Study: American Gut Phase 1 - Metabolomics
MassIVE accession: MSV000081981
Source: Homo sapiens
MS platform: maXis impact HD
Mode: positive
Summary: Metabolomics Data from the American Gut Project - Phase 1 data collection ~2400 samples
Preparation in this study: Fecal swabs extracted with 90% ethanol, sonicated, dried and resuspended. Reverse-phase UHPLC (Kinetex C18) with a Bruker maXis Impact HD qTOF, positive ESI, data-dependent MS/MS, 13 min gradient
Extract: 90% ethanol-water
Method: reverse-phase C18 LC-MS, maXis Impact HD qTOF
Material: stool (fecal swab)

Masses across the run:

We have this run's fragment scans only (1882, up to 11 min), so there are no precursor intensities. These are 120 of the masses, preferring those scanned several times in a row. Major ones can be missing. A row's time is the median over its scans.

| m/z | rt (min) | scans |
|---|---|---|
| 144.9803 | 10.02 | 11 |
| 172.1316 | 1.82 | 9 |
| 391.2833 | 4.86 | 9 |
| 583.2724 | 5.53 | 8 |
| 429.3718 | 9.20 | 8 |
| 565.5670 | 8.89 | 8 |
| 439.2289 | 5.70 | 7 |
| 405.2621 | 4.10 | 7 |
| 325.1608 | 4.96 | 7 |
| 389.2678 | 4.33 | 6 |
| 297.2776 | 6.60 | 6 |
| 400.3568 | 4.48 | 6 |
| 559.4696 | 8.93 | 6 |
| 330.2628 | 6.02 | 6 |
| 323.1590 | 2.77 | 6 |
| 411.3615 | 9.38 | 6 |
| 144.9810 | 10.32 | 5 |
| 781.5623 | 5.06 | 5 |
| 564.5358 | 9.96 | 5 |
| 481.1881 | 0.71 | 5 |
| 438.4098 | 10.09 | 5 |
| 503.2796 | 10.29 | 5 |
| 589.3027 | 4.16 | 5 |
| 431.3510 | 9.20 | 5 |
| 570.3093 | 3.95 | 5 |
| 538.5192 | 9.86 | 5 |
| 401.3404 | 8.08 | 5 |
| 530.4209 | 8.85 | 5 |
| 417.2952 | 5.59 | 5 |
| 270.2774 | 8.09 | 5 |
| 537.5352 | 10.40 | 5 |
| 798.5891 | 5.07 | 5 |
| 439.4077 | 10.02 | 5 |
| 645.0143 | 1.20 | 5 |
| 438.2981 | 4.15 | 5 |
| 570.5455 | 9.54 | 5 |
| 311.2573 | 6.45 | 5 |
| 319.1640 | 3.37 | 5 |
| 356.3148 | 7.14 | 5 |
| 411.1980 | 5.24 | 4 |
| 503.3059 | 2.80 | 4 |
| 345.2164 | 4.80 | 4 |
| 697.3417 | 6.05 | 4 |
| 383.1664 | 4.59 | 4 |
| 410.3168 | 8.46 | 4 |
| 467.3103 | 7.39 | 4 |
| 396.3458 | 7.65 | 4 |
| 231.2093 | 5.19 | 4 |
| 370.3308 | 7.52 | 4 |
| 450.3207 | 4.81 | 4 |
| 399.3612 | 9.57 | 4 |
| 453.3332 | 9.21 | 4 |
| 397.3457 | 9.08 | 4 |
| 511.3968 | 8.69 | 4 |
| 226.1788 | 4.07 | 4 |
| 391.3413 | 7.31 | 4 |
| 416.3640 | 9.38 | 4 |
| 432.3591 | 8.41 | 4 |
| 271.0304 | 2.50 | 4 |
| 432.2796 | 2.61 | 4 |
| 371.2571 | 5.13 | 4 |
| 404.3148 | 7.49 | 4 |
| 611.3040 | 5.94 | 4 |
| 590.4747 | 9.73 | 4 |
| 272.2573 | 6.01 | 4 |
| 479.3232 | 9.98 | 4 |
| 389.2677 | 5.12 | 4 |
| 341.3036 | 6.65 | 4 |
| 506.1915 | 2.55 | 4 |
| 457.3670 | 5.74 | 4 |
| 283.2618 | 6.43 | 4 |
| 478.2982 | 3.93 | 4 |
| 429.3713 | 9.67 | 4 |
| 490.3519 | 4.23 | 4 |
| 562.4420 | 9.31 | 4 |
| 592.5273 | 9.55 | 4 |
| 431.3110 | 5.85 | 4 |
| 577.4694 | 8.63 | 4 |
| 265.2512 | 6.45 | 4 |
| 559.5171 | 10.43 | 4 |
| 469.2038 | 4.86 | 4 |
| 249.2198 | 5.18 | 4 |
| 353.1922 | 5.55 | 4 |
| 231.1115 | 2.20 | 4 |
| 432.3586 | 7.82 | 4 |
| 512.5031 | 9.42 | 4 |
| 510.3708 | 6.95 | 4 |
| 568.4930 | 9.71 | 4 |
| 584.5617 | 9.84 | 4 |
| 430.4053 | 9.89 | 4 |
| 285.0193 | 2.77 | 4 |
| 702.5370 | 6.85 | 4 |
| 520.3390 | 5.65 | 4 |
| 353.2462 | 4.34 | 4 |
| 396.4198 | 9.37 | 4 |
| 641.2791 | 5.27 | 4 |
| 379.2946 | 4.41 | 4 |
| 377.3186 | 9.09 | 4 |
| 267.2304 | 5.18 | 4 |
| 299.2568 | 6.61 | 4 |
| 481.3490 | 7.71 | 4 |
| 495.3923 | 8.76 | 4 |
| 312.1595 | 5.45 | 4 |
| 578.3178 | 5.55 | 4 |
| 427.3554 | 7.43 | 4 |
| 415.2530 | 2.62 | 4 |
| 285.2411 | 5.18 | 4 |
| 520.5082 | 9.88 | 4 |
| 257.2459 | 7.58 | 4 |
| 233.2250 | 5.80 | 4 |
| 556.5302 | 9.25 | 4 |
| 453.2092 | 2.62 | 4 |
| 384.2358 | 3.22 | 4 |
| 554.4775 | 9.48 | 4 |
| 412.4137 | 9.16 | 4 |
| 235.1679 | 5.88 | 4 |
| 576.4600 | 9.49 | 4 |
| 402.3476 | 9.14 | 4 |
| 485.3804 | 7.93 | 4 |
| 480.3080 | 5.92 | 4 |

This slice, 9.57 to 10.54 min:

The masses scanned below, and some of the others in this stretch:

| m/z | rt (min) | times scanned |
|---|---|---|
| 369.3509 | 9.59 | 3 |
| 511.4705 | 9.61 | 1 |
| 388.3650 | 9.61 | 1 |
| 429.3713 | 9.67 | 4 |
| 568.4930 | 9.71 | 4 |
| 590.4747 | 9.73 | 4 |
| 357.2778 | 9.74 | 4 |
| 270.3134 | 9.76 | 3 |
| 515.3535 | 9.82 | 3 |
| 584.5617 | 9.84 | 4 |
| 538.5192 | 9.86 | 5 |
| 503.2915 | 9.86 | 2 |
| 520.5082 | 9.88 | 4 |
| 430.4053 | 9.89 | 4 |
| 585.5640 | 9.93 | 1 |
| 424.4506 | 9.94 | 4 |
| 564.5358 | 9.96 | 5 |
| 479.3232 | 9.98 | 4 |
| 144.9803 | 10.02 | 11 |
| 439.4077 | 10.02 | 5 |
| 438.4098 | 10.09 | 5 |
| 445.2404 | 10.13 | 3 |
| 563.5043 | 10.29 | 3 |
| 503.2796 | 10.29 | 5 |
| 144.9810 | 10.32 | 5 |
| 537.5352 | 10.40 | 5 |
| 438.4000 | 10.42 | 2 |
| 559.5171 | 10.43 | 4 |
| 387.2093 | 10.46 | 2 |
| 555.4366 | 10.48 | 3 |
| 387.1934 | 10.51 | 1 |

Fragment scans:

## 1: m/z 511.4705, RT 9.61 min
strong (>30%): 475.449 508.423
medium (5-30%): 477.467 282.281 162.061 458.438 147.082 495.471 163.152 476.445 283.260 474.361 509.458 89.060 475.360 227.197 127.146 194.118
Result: Best ion formula, uncertain: C32H63O4+.

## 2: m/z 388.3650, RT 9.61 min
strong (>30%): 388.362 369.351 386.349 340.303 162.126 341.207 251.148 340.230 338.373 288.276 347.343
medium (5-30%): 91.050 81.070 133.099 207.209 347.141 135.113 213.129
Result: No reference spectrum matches. Formula: undetermined. By mass alone: 162.126 C11H16N+, 81.070 C6H9+.

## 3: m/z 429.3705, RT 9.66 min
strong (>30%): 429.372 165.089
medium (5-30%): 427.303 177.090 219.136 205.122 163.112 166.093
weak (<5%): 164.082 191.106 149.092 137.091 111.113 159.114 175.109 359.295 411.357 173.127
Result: Ion formula C29H49O2+; adduct and structure open. A better scan would help confirm this. Estimated probability 0.96.
Fragment ions: 165.089 C10H13O2+; 175.109 C12H15O+; 177.090 C11H13O2+; 205.122 C13H17O2+; 219.136 C14H19O2+; 429.372 C29H49O2+ (precursor)

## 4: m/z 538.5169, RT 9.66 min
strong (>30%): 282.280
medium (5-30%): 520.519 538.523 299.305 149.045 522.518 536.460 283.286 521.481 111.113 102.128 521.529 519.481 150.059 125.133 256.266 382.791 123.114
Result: Best ion formula, uncertain: C34H68NO3+.

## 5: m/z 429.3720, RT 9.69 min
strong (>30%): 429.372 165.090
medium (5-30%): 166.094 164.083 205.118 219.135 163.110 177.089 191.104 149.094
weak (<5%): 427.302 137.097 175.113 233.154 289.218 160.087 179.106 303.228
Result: Best ion formula, uncertain: C29H49O2+. Estimated probability 0.69.
Possible structures for C29H48O2 [M+H]+ (probability): C=C(C)CCCC(C)CCCC(C)CCCC1(C)CCc2c(C)c(O)c(C)c(C)c2O1 (24%); not listed (76%)
Fragment ions: 149.094 C10H13O+; 163.110 C11H15O+; 165.090 C10H13O2+; 177.089 C11H13O2+; 191.104 C12H15O2+; 219.135 C14H19O2+; 429.372 C29H49O2+ (precursor)

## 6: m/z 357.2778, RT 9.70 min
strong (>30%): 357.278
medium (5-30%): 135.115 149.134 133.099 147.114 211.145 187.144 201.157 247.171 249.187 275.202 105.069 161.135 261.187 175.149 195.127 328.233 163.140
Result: Ion formula C24H37O2+; adduct and structure open.

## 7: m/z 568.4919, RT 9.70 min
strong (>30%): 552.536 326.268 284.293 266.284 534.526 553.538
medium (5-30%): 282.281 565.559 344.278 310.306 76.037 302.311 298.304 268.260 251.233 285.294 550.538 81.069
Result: Ion formula C34H66NO5+; adduct and structure open. A better scan would help confirm this. Much of the strong signal is not assigned to this ion.

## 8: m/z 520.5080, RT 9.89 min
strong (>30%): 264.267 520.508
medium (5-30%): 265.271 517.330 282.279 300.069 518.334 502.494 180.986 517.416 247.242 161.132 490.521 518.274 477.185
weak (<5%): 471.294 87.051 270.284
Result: Ion formula C34H66NO2+; adduct and structure open. Estimated probability 1.00. Class: Sphingolipids.
Fragment ions: 161.132 C12H17+; 264.267 C18H34N+; 502.494 C34H64NO+; 520.508 C34H66NO2+ (precursor)

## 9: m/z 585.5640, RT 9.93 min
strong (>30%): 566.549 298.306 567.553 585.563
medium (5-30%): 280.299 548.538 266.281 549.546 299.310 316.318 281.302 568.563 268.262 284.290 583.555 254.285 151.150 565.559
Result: A weak lead: Cer 36:0;O3, C36H73NO4, [M+H]+. What was isolated is the M+1 isotope of that ion. Estimated probability 0.60.

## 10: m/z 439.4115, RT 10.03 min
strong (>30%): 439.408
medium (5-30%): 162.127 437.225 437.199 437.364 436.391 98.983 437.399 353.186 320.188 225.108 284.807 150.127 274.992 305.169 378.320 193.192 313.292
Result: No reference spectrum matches. Formula: undetermined. By mass alone: 162.127 C11H16N+, 150.127 C10H16N+.

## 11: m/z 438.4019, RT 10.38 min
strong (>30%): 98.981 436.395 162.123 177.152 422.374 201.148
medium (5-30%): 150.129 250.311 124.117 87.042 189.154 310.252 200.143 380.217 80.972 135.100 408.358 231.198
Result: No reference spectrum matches. Formula: undetermined. By mass alone: 135.100 C6H15O3+.

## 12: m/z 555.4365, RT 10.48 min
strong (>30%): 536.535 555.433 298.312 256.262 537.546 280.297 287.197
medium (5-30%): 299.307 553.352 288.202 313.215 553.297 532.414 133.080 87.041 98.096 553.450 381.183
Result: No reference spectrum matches. Formula: undetermined. By mass alone: 98.096 C6H12N+.

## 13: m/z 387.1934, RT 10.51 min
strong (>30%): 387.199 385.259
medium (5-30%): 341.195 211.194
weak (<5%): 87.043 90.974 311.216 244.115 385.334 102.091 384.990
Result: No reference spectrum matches. Formula: undetermined. By mass alone: 102.091 C5H12NO+, 87.043 C4H7O2+.

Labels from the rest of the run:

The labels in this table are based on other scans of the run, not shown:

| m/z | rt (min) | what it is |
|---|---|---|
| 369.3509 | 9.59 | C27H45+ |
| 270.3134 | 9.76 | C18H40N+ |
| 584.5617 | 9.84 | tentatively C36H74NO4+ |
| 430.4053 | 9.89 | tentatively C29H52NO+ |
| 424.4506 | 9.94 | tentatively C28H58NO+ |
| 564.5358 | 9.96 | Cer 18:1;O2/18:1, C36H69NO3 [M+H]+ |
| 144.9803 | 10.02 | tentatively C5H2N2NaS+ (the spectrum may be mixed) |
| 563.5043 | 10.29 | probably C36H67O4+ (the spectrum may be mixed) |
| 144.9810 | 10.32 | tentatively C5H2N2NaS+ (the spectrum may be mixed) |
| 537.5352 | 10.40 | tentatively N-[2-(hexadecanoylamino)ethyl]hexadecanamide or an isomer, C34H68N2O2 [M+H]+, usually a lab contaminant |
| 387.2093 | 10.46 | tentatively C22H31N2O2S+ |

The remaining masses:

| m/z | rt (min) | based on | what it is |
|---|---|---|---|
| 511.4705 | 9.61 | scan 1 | tentatively C32H63O4+ |
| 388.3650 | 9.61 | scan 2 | not assigned |
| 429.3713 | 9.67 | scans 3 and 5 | probably C29H49O2+ |
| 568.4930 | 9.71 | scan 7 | probably C34H66NO5+ (the spectrum may be mixed) |
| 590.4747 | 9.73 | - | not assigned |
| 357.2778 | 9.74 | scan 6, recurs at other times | probably C24H37O2+ (perhaps background, or a peak's tail) |
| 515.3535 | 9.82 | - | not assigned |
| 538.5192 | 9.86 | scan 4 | tentatively C34H68NO3+ |
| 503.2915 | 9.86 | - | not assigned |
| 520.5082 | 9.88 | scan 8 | C34H66NO2+ |
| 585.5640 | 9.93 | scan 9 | perhaps an isotope peak of C36H74NO4+ |
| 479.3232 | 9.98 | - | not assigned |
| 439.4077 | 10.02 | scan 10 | not assigned |
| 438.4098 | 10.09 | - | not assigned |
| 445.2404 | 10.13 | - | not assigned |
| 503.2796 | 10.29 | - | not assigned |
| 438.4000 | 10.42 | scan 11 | not assigned |
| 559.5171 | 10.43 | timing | probably [M+Na]+ of the molecule that gives 537.5352 (tentatively N-[2-(hexadecanoylamino)ethyl]hexadecanamide or an isomer), usually a lab contaminant |
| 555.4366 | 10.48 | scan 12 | not assigned |
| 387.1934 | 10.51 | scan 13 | not assigned |

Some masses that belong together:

- At 10.40 min, 2 masses probably come from one molecule, tentatively N-[2-(hexadecanoylamino)ethyl]hexadecanamide or an isomer (C34H68N2O2), usually a lab contaminant: 537.5352 [M+H]+ and 559.5171 [M+Na]+.